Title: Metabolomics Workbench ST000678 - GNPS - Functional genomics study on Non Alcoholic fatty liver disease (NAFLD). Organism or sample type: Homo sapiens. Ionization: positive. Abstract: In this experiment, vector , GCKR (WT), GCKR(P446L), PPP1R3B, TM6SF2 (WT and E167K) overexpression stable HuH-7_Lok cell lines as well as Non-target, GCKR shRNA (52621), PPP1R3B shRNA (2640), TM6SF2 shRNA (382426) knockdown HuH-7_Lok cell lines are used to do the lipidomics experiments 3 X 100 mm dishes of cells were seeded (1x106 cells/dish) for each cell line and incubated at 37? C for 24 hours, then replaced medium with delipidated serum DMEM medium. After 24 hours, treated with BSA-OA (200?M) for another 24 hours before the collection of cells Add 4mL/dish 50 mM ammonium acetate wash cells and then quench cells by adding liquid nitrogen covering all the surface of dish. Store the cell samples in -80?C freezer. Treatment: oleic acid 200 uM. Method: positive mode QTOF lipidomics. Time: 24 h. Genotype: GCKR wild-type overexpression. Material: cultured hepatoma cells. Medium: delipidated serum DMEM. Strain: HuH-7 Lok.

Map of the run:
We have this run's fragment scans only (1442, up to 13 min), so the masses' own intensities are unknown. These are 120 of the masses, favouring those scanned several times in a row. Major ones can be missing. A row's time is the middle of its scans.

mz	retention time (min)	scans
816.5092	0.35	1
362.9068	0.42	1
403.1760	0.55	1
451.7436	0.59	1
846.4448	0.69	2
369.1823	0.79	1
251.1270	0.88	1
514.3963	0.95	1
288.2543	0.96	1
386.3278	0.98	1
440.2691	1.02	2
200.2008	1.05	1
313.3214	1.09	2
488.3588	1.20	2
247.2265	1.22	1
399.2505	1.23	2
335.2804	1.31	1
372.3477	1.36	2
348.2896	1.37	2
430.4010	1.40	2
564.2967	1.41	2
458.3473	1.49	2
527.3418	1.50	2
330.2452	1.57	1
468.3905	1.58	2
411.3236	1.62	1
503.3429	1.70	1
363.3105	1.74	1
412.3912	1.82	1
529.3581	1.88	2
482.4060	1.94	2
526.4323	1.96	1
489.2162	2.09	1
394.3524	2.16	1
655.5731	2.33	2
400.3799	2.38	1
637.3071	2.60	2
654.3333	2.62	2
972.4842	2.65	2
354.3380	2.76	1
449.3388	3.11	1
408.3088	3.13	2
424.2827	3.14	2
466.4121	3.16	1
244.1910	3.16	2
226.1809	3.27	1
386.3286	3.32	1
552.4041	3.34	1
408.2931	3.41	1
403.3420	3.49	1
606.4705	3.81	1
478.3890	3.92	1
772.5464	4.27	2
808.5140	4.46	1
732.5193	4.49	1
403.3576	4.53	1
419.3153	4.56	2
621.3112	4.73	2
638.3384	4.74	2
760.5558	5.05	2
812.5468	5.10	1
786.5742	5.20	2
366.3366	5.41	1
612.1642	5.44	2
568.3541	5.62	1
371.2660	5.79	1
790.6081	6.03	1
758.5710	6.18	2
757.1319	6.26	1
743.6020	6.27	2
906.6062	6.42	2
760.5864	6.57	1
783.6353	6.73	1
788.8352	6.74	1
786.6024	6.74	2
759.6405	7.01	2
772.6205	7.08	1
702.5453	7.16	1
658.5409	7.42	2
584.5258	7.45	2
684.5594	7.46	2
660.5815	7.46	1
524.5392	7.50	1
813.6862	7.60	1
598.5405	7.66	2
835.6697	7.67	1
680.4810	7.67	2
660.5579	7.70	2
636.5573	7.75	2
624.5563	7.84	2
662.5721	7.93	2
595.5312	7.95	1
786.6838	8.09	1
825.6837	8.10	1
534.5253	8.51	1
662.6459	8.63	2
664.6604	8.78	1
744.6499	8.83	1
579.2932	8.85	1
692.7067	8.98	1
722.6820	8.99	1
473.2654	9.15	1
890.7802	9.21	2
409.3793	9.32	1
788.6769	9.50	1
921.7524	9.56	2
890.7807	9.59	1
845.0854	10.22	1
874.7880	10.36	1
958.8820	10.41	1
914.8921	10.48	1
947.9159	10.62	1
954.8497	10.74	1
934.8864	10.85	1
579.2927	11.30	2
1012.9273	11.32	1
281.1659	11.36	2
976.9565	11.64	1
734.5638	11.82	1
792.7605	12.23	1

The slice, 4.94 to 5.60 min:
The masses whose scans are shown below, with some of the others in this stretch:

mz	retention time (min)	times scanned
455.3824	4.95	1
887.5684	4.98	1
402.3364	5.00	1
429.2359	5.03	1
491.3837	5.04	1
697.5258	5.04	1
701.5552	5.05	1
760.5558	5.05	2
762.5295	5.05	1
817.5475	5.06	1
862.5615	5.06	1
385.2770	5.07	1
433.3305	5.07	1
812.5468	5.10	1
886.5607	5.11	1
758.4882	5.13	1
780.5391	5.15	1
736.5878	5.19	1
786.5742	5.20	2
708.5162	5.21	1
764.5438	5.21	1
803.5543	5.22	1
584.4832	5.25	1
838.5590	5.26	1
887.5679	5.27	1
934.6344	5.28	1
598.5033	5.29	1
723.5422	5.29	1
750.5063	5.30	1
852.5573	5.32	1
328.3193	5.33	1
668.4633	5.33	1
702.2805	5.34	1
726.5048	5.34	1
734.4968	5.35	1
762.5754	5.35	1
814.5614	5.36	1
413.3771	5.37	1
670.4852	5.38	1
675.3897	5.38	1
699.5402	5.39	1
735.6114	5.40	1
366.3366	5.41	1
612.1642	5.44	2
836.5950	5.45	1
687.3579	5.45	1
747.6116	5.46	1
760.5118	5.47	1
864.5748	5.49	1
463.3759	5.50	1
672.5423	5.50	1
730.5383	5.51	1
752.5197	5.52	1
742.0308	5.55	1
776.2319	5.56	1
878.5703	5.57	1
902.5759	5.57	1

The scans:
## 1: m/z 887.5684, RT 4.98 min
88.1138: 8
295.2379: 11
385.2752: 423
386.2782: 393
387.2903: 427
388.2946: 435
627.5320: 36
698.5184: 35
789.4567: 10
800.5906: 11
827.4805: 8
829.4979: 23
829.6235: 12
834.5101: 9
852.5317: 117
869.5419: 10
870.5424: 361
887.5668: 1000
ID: Tentative composition C50H81NO10P+.

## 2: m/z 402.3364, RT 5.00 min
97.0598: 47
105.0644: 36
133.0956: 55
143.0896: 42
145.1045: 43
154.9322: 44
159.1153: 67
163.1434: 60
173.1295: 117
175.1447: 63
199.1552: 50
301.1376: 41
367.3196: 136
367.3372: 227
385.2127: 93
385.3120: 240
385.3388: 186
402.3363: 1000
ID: Fragments with one fitting formula: 163.1434 C7H19N2O2+. No formula scored well. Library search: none.

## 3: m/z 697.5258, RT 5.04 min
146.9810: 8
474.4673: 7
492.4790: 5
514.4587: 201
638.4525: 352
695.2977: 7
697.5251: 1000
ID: [M+Na]+ of SM 32:1;O2, C37H75N2O6P.
Annotated peaks:
  638.4525 C34H66NNaO6P+ (C3H9N lost)
  697.5251 C37H75N2NaO6P+ precursor

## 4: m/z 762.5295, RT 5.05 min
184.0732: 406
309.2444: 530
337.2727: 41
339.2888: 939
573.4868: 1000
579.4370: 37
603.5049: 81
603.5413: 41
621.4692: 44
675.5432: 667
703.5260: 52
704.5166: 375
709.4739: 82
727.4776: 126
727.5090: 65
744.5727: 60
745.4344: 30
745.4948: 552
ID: The ion is C40H77NO10P+. Class: Glycerophospholipids.
Annotated peaks:
  184.0732 C5H15NO4P+
  309.2444 C22H31N+•
  337.2727 C21H37O3+
  339.2888 C21H39O3+
  573.4868 C37H65O4+
  621.4692 C37H65O7+
  703.5260 C39H76O8P+ (CHNO2 lost)

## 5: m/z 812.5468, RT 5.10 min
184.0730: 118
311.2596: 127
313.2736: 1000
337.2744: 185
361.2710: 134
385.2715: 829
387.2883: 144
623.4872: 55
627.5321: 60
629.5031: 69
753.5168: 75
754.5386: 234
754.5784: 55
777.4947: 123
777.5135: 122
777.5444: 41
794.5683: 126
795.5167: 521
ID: The ion is C44H79NO10P+. Class: Glycerophospholipids.
Annotated peaks:
  184.0730 C5H15NO4P+
  311.2596 C22H33N+•
  313.2736 C19H37O3+
  337.2744 C21H37O3+
  387.2883 C25H39O3+
  623.4872 C37H67O7+
  627.5321 C41H71O4+
  629.5031 C40H70O3P+
  754.5386 C42H77NO8P+ (C2H2O2 lost)
  795.5167 C44H76O10P+ (NH3 lost)

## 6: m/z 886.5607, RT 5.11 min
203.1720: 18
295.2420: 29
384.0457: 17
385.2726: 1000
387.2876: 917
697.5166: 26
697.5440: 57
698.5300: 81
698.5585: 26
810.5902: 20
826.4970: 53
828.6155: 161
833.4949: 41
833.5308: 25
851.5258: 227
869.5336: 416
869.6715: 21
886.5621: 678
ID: Likely formula C50H77O10P ([M+NH4]+, ion C50H81NO10P+). Class: Glycerophospholipids.
Annotated peaks:
  387.2876 C25H39O3+
  826.4970 C47H73NO9P+ (C3H8O lost)
  851.5258 C50H76O9P+ (H2O + NH3 lost)
  869.5336 C50H78O10P+ (NH3 lost)
  886.5621 C50H81NO10P+ precursor

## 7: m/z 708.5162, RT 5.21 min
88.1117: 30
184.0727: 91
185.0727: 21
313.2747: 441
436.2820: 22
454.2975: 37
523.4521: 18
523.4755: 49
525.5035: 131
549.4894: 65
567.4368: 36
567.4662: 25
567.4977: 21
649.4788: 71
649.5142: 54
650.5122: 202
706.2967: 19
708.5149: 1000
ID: Likely formula C37H74NO9P ([M+H]+, ion C37H75NO9P+).
Annotated peaks:
  88.1117 C5H14N+
  184.0727 C5H15NO4P+
  313.2747 C19H37O3+
  436.2820 C21H43NO6P+
  523.4521 C36H59O2+
  523.4755 C36H61NO+•
  549.4894 C35H65O4+
  567.4368 C30H64O7P+
  567.4977 C35H67O5+
  649.4788 C35H70O8P+ (C2H5NO lost)
  649.5142 C36H74O7P+ (CHNO2 lost)
  650.5122 C35H73NO7P+ (C2H2O2 lost)
  708.5149 C37H75NO9P+ precursor

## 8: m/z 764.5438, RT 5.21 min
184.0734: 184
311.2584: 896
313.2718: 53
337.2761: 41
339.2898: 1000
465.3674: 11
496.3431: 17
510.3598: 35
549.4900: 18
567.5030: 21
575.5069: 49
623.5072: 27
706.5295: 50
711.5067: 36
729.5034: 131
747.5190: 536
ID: Tentative composition C40H79NO10P+.
Annotated peaks:
  184.0734 C5H15NO4P+
  311.2584 C19H35O3+
  313.2718 C19H37O3+
  339.2898 C21H39O3+
  729.5034 C40H74O9P+ (H2O + NH3 lost)
  747.5190 C40H76O10P+ (NH3 lost)

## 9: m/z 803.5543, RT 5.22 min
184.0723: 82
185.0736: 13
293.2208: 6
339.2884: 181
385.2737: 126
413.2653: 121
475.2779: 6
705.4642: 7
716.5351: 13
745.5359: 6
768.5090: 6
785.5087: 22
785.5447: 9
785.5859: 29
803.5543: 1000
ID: Likely formula C42H76NO10P ([M+NH4]+, ion C42H80N2O10P+).
Annotated peaks:
  184.0723 C5H15NO4P+
  339.2884 C21H39O3+
  385.2737 C25H37O3+
  785.5447 C42H78N2O9P+ (H2O lost)
  803.5543 C42H80N2O10P+ precursor

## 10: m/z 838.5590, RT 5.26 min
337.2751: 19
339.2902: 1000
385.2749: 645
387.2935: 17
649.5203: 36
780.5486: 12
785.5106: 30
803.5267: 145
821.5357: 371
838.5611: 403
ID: Tentative composition C46H81NO10P+.
Annotated peaks:
  339.2902 C21H39O3+
  385.2749 C25H37O3+
  821.5357 C46H78O10P+ (NH3 lost)
  838.5611 C46H81NO10P+ precursor

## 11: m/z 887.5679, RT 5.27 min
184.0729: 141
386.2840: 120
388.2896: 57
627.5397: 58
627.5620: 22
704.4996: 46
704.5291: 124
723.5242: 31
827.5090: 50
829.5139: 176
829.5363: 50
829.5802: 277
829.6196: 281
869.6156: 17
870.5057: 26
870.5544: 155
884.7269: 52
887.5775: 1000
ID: Tentative composition C50H81NO10P+. What was isolated is the M+1 isotope of that ion.

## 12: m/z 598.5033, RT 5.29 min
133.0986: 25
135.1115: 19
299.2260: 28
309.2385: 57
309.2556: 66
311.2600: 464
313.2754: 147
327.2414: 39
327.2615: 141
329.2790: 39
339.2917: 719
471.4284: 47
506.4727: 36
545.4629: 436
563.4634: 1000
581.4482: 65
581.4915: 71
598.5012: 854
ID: The ion is C35H68NO6+. Class: Glycerolipids.
Annotated peaks:
  309.2556 C23H33+
  311.2600 C22H33N+•
  313.2754 C22H35N+•
  563.4634 C35H63O5+ (H2O + NH3 lost)
  598.5012 C35H68NO6+ precursor

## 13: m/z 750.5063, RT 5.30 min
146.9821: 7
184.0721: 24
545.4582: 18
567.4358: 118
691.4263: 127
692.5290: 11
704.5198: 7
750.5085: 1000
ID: Likely formula C40H74NO8P ([M+Na]+, ion C40H74NNaO8P+). Class: Glycerophospholipids.
Annotated peaks:
  146.9821 C2H5NaO4P+
  691.4263 C37H65NaO8P+ (C3H9N lost)
  750.5085 C40H74NNaO8P+ precursor

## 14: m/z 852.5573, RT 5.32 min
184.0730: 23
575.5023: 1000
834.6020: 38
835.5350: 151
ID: Likely formula C43H79O13P ([M+NH4]+, ion C43H83NO13P+). Class: Glycerophospholipids.
Annotated peaks:
  575.5023 C37H67O4+
  835.5350 C43H80O13P+ (NH3 lost)

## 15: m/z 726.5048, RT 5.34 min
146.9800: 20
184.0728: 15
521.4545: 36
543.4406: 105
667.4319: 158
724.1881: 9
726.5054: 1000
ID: [M+Na]+ of PC 30:1, C38H74NO8P.
Annotated peaks:
  667.4319 C35H65NaO8P+ (C3H9N lost)
  726.5054 C38H74NNaO8P+ precursor

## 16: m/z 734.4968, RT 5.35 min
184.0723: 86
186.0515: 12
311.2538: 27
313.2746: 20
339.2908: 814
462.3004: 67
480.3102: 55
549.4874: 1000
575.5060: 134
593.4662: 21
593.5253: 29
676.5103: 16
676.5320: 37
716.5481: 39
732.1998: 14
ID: PS 32:1, C38H72NO10P, [M+H]+; phosphatidylserine by its class-specific fragments.
Annotated peaks:
  339.2908 C21H39O3+
  480.3102 C23H47NO7P+
  549.4874 C35H65O4+
  575.5060 C37H67O4+

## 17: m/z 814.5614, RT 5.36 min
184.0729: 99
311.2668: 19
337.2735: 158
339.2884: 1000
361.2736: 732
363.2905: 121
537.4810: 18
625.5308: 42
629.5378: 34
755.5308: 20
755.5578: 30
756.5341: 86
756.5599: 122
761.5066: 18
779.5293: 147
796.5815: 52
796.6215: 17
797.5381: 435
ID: Likely formula C44H77O10P ([M+NH4]+, ion C44H81NO10P+). Class: Glycerophospholipids.
Annotated peaks:
  184.0729 C5H15NO4P+
  337.2735 C21H37O3+
  339.2884 C21H39O3+
  361.2736 C23H37O3+
  363.2905 C23H39O3+
  625.5308 C38H74O4P+

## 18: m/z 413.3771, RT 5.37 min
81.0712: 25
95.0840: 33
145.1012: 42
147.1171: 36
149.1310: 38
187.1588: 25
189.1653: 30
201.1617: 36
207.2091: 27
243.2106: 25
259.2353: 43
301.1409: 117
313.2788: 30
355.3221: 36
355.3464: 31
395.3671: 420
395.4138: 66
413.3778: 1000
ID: The ion is C29H49O+.
Annotated peaks:
  145.1012 C11H13+
  147.1171 C11H15+
  243.2106 C18H27+
  395.3671 C29H47+ (H2O lost)
  413.3778 C29H49O+ precursor
Structure candidates for C29H48O [M+H]+, most likely first:
  4,4-dimethyl-8,14-cholestadien-3beta-ol, CC(C)CCCC(C)C1CC=C2C3=C(CCC21C)C1(C)CCC(O)C(C)(C)C1CC3: 0.14
  CC(C)CCCC(C)C1CCC2(C)C3=CCC4C(C)C(O)CCC4(C)C3=CCC12C: 0.08
  not listed: 0.78

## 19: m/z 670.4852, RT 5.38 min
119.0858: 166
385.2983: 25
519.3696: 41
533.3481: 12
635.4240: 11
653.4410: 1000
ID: Fragments with one fitting formula: 119.0858 C9H11+. Ranked ion formulas (unconfirmed): C44H64NO4+ 0.11. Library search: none.

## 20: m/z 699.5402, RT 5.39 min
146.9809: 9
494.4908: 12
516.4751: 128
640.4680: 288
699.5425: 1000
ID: Likely formula C37H77N2O6P ([M+Na]+, ion C37H77N2NaO6P+).
Annotated peaks:
  494.4908 C32H64NO2+
  640.4680 C34H68NNaO6P+ (C3H9N lost)
  699.5425 C37H77N2NaO6P+ precursor

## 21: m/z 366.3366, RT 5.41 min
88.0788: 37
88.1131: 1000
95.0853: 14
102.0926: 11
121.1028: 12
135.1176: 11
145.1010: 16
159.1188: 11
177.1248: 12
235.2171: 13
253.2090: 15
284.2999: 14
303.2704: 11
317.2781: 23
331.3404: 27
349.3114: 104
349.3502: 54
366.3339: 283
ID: The ion is C23H44NO2+. This scan alone may not settle the call.

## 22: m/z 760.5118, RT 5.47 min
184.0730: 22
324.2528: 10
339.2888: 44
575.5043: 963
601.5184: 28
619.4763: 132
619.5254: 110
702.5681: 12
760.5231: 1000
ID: Fragments are those of a phosphatidylserine. Mass fits PS 34:2, C40H74NO10P, as [M+H]+.
Annotated peaks:
  339.2888 C21H39O3+
  575.5043 C37H67O4+
  619.5254 C39H71O5+

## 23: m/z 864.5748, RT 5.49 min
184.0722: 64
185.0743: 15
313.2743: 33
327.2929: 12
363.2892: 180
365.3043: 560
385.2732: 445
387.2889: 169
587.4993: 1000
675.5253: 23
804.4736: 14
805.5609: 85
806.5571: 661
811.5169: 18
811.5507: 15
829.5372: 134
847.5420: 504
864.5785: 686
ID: The ion is C48H83NO10P+.

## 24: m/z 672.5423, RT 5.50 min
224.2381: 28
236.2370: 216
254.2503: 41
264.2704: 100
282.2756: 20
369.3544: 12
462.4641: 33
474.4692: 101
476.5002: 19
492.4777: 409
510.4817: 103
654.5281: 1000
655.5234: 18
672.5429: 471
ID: Probably HexCer 32:1;O2, C38H73NO8, as [M+H]+.
Annotated peaks:
  236.2370 C16H30N+
  474.4692 C32H60NO+
  492.4777 C32H62NO2+
  510.4817 C36H62O+•
  654.5281 C38H72NO7+ (H2O lost)
  672.5429 C38H74NO8+ precursor

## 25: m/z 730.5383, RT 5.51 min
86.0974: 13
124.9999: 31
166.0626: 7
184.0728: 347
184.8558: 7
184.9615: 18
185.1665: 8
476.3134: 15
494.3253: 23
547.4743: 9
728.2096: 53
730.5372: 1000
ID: Level 3: PC 32:2 | C40H76NO8P | [M+H]+.
Annotated peaks:
  124.9999 C2H6O4P+
  184.0728 C5H15NO4P+
  476.3134 C24H47NO6P+
  494.3253 C24H49NO7P+
  730.5372 C40H77NO8P+ precursor

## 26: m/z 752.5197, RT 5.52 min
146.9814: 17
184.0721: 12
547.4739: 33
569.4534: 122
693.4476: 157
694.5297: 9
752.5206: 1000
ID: Elutes with scan 25, and together they fit one molecule, C40H76NO8P, as [M+H]+ there and [M+Na]+ here. That would make the ion C40H76NNaO8P+.
Annotated peaks:
  146.9814 C2H5NaO4P+
  693.4476 C37H67NaO8P+ (C3H9N lost)
  752.5206 C40H76NNaO8P+ precursor

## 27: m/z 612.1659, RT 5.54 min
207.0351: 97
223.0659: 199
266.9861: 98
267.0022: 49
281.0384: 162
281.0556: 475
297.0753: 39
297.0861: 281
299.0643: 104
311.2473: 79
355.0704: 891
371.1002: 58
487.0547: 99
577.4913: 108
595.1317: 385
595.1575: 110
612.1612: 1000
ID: Likely siloxane background ion.

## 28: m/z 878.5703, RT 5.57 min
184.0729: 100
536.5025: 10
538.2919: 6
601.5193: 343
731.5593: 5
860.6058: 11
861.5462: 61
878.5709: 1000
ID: The ion is C45H85NO13P+. Class: Glycerophospholipids.
Annotated peaks:
  184.0729 C5H15NO4P+
  601.5193 C39H69O4+
  861.5462 C45H82O13P+ (NH3 lost)
  878.5709 C45H85NO13P+ precursor

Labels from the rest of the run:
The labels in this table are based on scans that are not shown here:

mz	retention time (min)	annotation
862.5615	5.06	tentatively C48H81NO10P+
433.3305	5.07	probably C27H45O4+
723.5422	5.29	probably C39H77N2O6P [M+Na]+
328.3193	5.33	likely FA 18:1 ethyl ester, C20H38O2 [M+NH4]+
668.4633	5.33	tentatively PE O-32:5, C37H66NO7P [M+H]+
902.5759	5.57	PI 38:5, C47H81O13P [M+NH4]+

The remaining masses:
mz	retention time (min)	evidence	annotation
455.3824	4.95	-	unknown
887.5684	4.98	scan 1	perhaps an isotope peak of C50H81NO10P+
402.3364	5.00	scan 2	unknown
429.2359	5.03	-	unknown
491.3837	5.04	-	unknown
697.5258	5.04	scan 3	SM 32:1;O2, C37H75N2O6P [M+Na]+
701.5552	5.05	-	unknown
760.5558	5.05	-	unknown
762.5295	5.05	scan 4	C40H77NO10P+
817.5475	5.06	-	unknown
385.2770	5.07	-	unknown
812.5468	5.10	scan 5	C44H79NO10P+
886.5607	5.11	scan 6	probably C50H77O10P [M+NH4]+
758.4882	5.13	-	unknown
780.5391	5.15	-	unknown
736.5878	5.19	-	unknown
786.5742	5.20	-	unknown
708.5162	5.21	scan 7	probably C37H74NO9P [M+H]+
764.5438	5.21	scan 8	tentatively C40H79NO10P+
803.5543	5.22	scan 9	probably C42H76NO10P [M+NH4]+
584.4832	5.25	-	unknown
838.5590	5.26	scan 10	tentatively C46H81NO10P+
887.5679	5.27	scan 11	perhaps an isotope peak of C50H81NO10P+
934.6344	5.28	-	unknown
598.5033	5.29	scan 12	C35H68NO6+
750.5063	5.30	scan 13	probably C40H74NO8P [M+Na]+
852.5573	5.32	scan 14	probably C43H79O13P [M+NH4]+
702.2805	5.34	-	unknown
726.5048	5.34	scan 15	PC 30:1, C38H74NO8P [M+Na]+
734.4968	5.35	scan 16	PS 32:1, C38H72NO10P [M+H]+
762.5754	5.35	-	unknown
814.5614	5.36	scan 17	probably C44H77O10P [M+NH4]+
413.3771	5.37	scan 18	C29H49O+
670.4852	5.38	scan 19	unknown
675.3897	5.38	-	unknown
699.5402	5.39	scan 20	probably C37H77N2O6P [M+Na]+
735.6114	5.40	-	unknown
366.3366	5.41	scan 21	probably C23H44NO2+
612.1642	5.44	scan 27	probably a siloxane background ion
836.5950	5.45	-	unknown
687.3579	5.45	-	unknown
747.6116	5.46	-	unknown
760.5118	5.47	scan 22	PS 34:2, C40H74NO10P [M+H]+
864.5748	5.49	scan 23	probably C48H83NO10P+
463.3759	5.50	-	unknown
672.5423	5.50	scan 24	likely HexCer 32:1;O2, C38H73NO8 [M+H]+
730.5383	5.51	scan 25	PC 32:2, C40H76NO8P [M+H]+
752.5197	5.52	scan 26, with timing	probably [M+Na]+ of the molecule that gives 730.5383 (PC 32:2)
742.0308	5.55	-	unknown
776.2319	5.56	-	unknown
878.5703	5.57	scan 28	C45H85NO13P+

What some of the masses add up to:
- At 5.51 min, 2 masses probably come from one molecule, PC 32:2 (C40H76NO8P): 730.5383 [M+H]+ and 752.5197 [M+Na]+.